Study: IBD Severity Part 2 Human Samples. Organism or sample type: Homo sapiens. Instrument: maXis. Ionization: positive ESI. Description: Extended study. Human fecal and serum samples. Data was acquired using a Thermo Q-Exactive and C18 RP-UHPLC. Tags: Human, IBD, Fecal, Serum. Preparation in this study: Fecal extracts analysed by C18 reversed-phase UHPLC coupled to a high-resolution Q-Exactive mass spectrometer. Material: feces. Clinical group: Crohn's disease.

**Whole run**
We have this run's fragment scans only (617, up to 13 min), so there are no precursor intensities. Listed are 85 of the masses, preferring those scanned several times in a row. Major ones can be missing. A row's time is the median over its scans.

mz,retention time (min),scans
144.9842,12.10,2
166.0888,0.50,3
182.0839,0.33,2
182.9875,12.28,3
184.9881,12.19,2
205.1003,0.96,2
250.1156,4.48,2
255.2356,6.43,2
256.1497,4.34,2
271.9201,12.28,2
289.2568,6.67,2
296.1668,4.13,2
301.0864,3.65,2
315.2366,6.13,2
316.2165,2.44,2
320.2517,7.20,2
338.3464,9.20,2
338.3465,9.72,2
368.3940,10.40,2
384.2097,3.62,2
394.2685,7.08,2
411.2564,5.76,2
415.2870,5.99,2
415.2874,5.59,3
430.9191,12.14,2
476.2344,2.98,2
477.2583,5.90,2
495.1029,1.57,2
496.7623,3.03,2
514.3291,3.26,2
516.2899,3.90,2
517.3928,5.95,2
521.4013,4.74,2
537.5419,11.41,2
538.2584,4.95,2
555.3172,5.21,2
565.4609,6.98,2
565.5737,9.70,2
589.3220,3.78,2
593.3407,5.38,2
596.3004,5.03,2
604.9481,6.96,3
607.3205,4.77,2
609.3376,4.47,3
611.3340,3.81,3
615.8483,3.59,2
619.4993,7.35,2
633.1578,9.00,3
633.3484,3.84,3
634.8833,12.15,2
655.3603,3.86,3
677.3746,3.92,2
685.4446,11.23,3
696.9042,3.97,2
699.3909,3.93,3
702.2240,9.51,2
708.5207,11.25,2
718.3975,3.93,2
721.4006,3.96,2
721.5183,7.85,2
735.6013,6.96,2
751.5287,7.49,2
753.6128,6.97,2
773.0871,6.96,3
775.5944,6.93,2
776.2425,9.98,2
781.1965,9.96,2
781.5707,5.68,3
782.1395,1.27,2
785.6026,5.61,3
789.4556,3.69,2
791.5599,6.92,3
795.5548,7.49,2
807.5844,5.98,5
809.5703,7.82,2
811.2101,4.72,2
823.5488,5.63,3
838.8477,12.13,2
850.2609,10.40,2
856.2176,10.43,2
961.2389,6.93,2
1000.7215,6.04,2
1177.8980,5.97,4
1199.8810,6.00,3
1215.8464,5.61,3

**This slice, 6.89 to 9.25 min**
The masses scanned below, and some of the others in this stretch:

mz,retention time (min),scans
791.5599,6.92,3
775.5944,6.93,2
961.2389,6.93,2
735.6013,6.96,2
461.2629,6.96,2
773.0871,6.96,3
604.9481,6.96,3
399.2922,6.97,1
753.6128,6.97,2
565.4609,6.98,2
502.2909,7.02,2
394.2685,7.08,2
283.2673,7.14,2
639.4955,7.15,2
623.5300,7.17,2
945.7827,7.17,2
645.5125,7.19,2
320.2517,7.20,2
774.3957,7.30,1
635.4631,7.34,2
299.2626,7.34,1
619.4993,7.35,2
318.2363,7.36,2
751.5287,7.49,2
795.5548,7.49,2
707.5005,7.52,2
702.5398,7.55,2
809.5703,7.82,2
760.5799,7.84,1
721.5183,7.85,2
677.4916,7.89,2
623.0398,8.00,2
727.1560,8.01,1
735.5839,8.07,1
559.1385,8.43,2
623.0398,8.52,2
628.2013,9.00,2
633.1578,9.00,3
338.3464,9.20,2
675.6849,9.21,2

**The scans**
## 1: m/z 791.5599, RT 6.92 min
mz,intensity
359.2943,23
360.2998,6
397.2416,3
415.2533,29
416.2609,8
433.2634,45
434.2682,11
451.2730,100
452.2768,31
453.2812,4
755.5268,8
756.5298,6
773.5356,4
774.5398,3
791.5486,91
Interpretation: The ion is C48H80KO6+. This ion alone may not settle the call. Much of the strong signal is not assigned to this ion.

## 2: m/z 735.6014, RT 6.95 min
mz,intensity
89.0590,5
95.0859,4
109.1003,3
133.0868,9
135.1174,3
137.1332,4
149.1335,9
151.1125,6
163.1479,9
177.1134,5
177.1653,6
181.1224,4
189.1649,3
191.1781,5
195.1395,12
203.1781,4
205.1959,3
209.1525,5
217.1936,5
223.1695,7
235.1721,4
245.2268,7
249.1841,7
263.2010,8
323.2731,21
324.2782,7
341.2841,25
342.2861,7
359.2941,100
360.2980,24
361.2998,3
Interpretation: Tentatively CC(CCC(=O)OC1CCC2(C)C(CCC3C2CCC2(C)C(C(C)CCC(=O)O)CCC32)C1)C1CCC2C3CCC4CC(O)CCC4(C)C3CCC12C or a related isomer (C48H78O5, [M+H]+). Estimated probability 0.51.
Chance of each structure for C48H78O5 [M+H]+: CC(CCC(=O)OC1CCC2(C)C(CCC3C2CCC2(C)C(C(C)CCC(=O)O)CCC32)C1)C1CCC2C3CCC4CC(O)CCC4(C)C3CCC12C (25%); CC(CCC(=O)OC(=O)CCC(C)C1CCC2C3CCC4CC(O)CCC4(C)C3CCC12C)C1CCC2C3CCC4CC(O)CCC4(C)C3CCC12C (4%); something else (71%)
Peak assignments: 359.2941 = C24H39O2+; 341.2841 = C24H37O+; 323.2731 = C24H35+; 263.2010 = C17H27O2+; 249.1841 = C16H25O2+; 245.2268 = C18H29+; 223.1695 = C14H23O2+; 217.1936 = C16H25+; 209.1525 = C13H21O2+; 191.1781 = C14H23+; 181.1224 = C11H17O2+; 163.1479 = C12H19+; 151.1125 = C10H15O+; 149.1335 = C11H17+

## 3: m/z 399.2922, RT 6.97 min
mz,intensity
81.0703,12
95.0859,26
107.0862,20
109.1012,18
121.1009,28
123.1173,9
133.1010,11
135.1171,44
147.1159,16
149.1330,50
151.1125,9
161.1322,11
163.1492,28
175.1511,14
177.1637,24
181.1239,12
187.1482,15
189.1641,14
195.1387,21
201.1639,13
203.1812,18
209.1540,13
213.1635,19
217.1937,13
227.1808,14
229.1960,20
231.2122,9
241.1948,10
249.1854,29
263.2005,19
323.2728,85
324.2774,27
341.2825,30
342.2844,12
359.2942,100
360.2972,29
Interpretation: Tentatively Lithocholic acid, CC(CCC(=O)O)C1CCC2C3CCC4CC(O)CCC4(C)C3CCC12C (C24H40O3, [M+Na]+). Estimated probability 0.50.
Chance of each structure for C24H40O3 [M+Na]+: Lithocholic acid, CC(CCC(=O)O)C1CCC2C3CCC4CC(O)CCC4(C)C3CCC12C (50%); CC(CCC(=O)O)C1CCC2C3CCC4CCCCC4(C)C3C(O)CC12C (10%); 7alpha-Hydroxy-5beta-cholan-24-oic Acid, CC(CCC(=O)O)C1CCC2C3C(O)CC4CCCCC4(C)C3CCC12C (9%); CC(CCC(=O)O)C1CCC2C3CC(O)C4CCCCC4(C)C3CCC12C (4%); CC(CCC(=O)O)C1CCC2C3CCC4CC(O)CCC4C3CCCC12C (4%); something else (23%)
Peak assignments: 263.2005 = C17H27O2+ loss of C7H13NaO; 249.1854 = C16H25O2+ loss of C8H15NaO; 241.1948 = C18H25+; 231.2122 = C17H27+ loss of C7H13NaO3; 229.1960 = C17H25+ loss of C7H15NaO3; 227.1808 = C17H23+; 213.1635 = C16H21+; 209.1540 = C13H21O2+ loss of C11H19NaO; 201.1639 = C15H21+ loss of C9H19NaO3; 195.1387 = C12H19O2+; 189.1641 = C14H21+; 187.1482 = C14H19+; 177.1637 = C13H21+; 163.1492 = C12H19+; 161.1322 = C12H17+; 151.1125 = C10H15O+; 149.1330 = C11H17+; 147.1159 = C11H15+; 135.1171 = C10H15+; 133.1010 = C10H13+; 123.1173 = C9H15+; 121.1009 = C9H13+; 109.1012 = C8H13+; 107.0862 = C8H11+; 95.0859 = C7H11+; 81.0703 = C6H9+

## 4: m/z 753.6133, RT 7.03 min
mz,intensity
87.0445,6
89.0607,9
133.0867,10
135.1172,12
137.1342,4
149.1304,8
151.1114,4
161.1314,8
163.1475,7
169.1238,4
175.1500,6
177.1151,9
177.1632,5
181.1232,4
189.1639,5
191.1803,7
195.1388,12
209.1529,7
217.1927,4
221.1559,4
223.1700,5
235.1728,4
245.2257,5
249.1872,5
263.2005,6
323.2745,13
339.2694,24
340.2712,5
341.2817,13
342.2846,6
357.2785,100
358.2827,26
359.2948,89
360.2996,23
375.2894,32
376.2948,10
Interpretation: Appears at about the same time as scan 3, and together they fit one molecule, C24H40O3, as [M+Na]+ there and [2M+H]+ here. The ion is then C48H81O6+.
Peak assignments: 375.2894 = C24H39O3+; 359.2948 = C24H39O2+; 357.2785 = C24H37O2+; 341.2817 = C24H37O+; 339.2694 = C24H35O+; 323.2745 = C24H35+; 263.2005 = C17H27O2+; 245.2257 = C18H29+; 223.1700 = C14H23O2+; 217.1927 = C16H25+; 209.1529 = C13H21O2+; 195.1388 = C12H19O2+; 191.1803 = C14H23+; 189.1639 = C14H21+; 181.1232 = C11H17O2+; 177.1632 = C13H21+; 163.1475 = C12H19+; 161.1314 = C12H17+; 151.1114 = C10H15O+; 149.1304 = C11H17+; 135.1172 = C10H15+; 87.0445 = C4H7O2+

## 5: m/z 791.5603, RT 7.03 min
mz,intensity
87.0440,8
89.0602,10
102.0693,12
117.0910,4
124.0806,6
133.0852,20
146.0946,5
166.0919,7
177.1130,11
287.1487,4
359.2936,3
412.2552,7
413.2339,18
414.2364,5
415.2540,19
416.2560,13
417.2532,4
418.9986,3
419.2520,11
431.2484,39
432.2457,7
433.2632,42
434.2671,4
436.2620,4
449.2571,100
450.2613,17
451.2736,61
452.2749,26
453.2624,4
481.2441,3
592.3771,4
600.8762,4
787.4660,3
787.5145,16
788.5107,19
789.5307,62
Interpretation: Best ion formula, uncertain: C48H80KO6+. This ion alone may not settle the call. Much of the strong signal is not assigned to this ion.

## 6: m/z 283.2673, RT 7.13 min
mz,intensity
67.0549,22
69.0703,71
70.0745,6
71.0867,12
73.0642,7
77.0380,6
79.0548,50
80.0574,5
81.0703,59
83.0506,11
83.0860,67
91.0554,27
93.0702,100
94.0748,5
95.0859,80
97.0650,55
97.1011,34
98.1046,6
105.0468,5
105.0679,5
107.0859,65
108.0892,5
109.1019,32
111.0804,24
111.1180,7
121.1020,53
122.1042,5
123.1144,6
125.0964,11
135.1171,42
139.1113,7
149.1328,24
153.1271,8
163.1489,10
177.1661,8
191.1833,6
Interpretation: Probably FA 18:1, C18H34O2, as [M+H]+. A better scan would help confirm this. Estimated probability 0.79.
Peak assignments: 153.1271 = C10H17O+ loss of C8H18O; 149.1328 = C11H17+; 139.1113 = C9H15O+ loss of C9H20O; 135.1171 = C10H15+; 125.0964 = C8H13O+ loss of C10H22O; 123.1144 = C9H15+ loss of C9H20O2; 121.1020 = C9H13+; 111.1180 = C8H15+ loss of C10H20O2; 111.0804 = C7H11O+ loss of C11H24O; 109.1019 = C8H13+ loss of C10H22O2; 107.0859 = C8H11+; 105.0679 = C8H9+; 97.1011 = C7H13+ loss of C11H22O2; 97.0650 = C6H9O+ loss of C12H26O; 95.0859 = C7H11+ loss of C11H24O2; 93.0702 = C7H9+; 91.0554 = C7H7+; 83.0860 = C6H11+; 83.0506 = C5H7O+; 81.0703 = C6H9+; 79.0548 = C6H7+; 77.0380 = C6H5+; 73.0642 = C4H9O+; 71.0867 = C5H11+; 69.0703 = C5H9+; 67.0549 = C5H7+

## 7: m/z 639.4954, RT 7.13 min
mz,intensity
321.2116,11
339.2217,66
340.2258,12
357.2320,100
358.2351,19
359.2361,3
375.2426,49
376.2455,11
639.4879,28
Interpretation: Best ion formula, uncertain: C36H67N2O7+. The call may need more than this one scan.

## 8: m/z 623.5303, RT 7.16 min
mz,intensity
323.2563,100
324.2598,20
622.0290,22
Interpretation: Best ion formula, uncertain: C36H72NaO6+. A better scan would help confirm this. Estimated probability 0.88.

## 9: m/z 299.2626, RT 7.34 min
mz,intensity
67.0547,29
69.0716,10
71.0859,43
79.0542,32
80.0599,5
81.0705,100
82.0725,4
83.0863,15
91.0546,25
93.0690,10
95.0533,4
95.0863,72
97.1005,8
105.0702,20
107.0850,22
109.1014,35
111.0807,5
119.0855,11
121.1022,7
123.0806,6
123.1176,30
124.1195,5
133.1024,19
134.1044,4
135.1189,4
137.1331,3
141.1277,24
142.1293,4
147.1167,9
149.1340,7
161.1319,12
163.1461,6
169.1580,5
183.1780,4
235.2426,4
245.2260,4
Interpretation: Tentatively the lipid FA 18:1;O (C18H34O3, [M+H]+). Estimated probability 0.55.
Peak assignments: 245.2260 = C18H29+ loss of 3 H2O; 235.2426 = C17H31+ loss of CH2O2 + H2O; 169.1580 = C11H21O+ loss of C7H14O2; 163.1461 = C12H19+; 161.1319 = C12H17+; 147.1167 = C11H15+; 141.1277 = C9H17O+ loss of C9H18O2; 123.1176 = C9H15+ loss of C9H20O3; 123.0806 = C8H11O+; 121.1022 = C9H13+; 119.0855 = C9H11+; 111.0807 = C7H11O+ loss of C11H24O2; 109.1014 = C8H13+ loss of C10H22O3; 107.0850 = C8H11+; 105.0702 = C8H9+; 97.1005 = C7H13+; 95.0863 = C7H11+; 93.0690 = C7H9+; 91.0546 = C7H7+; 83.0863 = C6H11+; 81.0705 = C6H9+; 79.0542 = C6H7+; 71.0859 = C5H11+; 67.0547 = C5H7+

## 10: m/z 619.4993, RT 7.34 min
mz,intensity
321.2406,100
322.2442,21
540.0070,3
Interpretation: Comes out with scan 9, and together they fit one molecule, C18H34O3, as [M+H]+ there and [2M+Na]+ here. So this ion is probably C36H68NaO6+.

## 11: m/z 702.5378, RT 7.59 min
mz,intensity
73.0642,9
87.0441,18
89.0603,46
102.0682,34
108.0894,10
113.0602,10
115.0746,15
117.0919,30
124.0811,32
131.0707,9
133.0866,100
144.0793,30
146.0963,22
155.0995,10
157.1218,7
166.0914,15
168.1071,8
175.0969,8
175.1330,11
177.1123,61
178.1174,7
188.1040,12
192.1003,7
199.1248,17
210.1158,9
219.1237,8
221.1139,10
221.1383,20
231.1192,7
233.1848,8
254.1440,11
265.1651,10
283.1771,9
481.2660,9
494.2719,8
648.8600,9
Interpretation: Best ion formula, uncertain: C35H76NO12+. Estimated probability 0.56.
Peak assignments: 265.1651 = C12H25O6+; 231.1192 = C11H19O5+; 221.1383 = C10H21O5+; 221.1139 = C13H17O3+; 192.1003 = C11H14NO2+; 177.1123 = C8H17O4+; 175.1330 = C9H19O3+; 175.0969 = C8H15O4+; 157.1218 = C9H17O2+; 133.0866 = C6H13O3+; 131.0707 = C6H11O3+; 117.0919 = C6H13O2+; 115.0746 = C6H11O2+; 113.0602 = C6H9O2+; 89.0603 = C4H9O2+; 87.0441 = C4H7O2+; 73.0642 = C4H9O+

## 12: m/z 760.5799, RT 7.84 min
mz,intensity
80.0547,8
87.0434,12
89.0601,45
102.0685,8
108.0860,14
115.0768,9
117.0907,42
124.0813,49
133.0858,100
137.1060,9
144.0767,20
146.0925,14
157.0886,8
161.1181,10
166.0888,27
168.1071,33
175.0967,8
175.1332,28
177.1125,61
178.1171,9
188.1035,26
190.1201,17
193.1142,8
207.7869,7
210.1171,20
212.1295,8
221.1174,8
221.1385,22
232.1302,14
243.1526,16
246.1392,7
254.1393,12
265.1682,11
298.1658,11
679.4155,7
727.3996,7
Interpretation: Best ion formula, uncertain: C38H82NO13+. The call may need more than this one scan. Estimated probability 0.56.
Chance of each structure for C38H78O13 [M+NH4]+: CCCCCCCCCCCCCCOCCOCCOCCOCCOCCOCCOCCOCCOCCOCCOCCOCCO (26%); something else (74%)
Peak assignments: 298.1658 = C15H24NO5+; 254.1393 = C13H20NO4+; 232.1302 = C14H18NO2+; 221.1385 = C10H21O5+; 221.1174 = C13H17O3+; 190.1201 = C12H16NO+; 177.1125 = C8H17O4+; 175.1332 = C9H19O3+; 175.0967 = C8H15O4+; 161.1181 = C8H17O3+; 133.0858 = C6H13O3+; 117.0907 = C6H13O2+; 89.0601 = C4H9O2+; 87.0434 = C4H7O2+

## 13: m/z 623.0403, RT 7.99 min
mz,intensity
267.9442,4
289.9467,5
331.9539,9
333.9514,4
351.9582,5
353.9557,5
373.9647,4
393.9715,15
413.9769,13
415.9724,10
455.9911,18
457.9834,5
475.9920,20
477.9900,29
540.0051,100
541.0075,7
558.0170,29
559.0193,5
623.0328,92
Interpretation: Reads as inorganic or metal-containing ion. A better scan would help confirm this. Estimated probability 0.75.

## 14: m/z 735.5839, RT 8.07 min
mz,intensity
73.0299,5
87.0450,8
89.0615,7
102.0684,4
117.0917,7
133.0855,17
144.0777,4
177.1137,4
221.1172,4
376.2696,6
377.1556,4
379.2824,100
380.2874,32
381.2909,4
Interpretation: Best ion formula, uncertain: C42H80NaO8+. A better scan would help confirm this. Estimated probability 0.78.
Peak assignments: 117.0917 = C6H13O2+; 87.0450 = C4H7O2+

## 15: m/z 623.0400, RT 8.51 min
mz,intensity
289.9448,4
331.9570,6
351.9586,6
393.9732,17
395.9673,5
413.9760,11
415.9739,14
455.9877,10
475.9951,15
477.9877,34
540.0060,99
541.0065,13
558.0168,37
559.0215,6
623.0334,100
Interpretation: Reads as inorganic or metal-containing ion. A better scan would help confirm this. Estimated probability 0.72.

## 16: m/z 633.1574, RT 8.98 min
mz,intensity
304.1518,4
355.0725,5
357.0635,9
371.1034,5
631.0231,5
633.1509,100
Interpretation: Reads as siloxane background ion. A better scan would help confirm this. Estimated probability 0.89.

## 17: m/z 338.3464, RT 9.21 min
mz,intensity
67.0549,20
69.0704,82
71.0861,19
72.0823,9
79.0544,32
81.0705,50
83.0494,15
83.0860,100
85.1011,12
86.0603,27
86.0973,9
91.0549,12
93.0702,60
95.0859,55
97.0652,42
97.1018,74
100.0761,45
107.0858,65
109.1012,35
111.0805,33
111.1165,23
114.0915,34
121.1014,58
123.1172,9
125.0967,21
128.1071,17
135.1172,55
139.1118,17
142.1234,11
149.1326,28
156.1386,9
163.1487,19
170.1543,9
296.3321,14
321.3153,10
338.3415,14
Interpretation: Likely formula C22H43NO ([M+H]+, ion C22H44NO+). Estimated probability 0.93. Class: Fatty Acyls.
Peak assignments: 338.3415 = precursor; 321.3153 = C22H41O+ loss of NH3; 296.3321 = C20H42N+ loss of C2H2O; 170.1543 = C10H20NO+ loss of C12H24; 163.1487 = C12H19+; 156.1386 = C9H18NO+ loss of C13H26; 149.1326 = C11H17+; 142.1234 = C8H16NO+ loss of C14H28; 139.1118 = C9H15O+ loss of C13H29N; 135.1172 = C10H15+; 128.1071 = C7H14NO+; 125.0967 = C8H13O+; 123.1172 = C9H15+; 121.1014 = C9H13+; 114.0915 = C6H12NO+; 111.1165 = C8H15+; 111.0805 = C7H11O+; 109.1012 = C8H13+; 107.0858 = C8H11+; 100.0761 = C5H10NO+; 97.1018 = C7H13+; 97.0652 = C6H9O+; 95.0859 = C7H11+; 93.0702 = C7H9+; 91.0549 = C7H7+; 86.0973 = C5H12N+; 86.0603 = C4H8NO+; 85.1011 = C6H13+; 83.0860 = C6H11+; 83.0494 = C5H7O+; 81.0705 = C6H9+; 79.0544 = C6H7+; 72.0823 = C4H10N+; 71.0861 = C5H11+; 69.0704 = C5H9+; 67.0549 = C5H7+

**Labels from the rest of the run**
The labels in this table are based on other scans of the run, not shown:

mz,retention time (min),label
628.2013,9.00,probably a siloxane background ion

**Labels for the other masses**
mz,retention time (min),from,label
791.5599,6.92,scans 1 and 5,probably C48H80KO6+ (the spectrum may be mixed)
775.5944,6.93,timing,probably [2M+Na]+ of the molecule that gives 399.2922 (tentatively Lithocholic acid)
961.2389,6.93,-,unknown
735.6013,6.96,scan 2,"tentatively CC(CCC(=O)OC1CCC2(C)C(CCC3C2CCC2(C)C(C(C)CCC(=O)O)CCC32)C1)C1CCC2C3CCC4CC(O)CCC4(C)C3CCC12C or an isomer, C48H78O5 [M+H]+"
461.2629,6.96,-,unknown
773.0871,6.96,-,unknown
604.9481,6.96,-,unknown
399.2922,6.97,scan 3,"tentatively Lithocholic acid, C24H40O3 [M+Na]+"
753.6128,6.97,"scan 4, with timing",probably [2M+H]+ of the molecule that gives 399.2922 (tentatively Lithocholic acid)
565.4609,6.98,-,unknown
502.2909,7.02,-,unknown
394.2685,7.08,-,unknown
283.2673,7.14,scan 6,"likely FA 18:1, C18H34O2 [M+H]+"
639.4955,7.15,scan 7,tentatively C36H67N2O7+
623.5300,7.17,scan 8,tentatively C36H72NaO6+
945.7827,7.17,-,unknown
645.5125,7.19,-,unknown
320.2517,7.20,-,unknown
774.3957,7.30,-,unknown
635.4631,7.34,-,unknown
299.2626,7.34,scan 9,"tentatively FA 18:1;O, C18H34O3 [M+H]+"
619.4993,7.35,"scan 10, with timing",probably [2M+Na]+ of the molecule that gives 299.2626 (tentatively FA 18:1;O)
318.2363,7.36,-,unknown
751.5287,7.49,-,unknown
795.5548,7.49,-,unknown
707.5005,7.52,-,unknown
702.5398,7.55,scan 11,tentatively C35H76NO12+
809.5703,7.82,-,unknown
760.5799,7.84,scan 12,tentatively C38H82NO13+
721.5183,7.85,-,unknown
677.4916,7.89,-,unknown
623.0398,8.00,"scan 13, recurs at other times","probably an inorganic or metal-containing ion (perhaps background, or a peak's tail)"
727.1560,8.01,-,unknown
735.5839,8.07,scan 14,tentatively C42H80NaO8+
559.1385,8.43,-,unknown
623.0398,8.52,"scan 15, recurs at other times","probably an inorganic or metal-containing ion (perhaps background, or a peak's tail)"
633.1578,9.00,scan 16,probably a siloxane background ion
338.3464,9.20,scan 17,probably C22H43NO [M+H]+
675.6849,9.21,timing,probably [2M+H]+ of the molecule that gives 338.3464 (C22H43NO)

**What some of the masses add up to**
- At 6.97 min, 3 masses probably come from one molecule, tentatively Lithocholic acid (C24H40O3): 399.2922 [M+Na]+, 753.6128 [2M+H]+ and 775.5944 [2M+Na]+.
- At 7.34 min, 2 masses probably come from one molecule, tentatively FA 18:1;O (C18H34O3): 299.2626 [M+H]+ and 619.4993 [2M+Na]+.
- At 9.20 min, 2 masses probably come from one molecule, C22H43NO: 338.3464 [M+H]+ and 675.6849 [2M+H]+.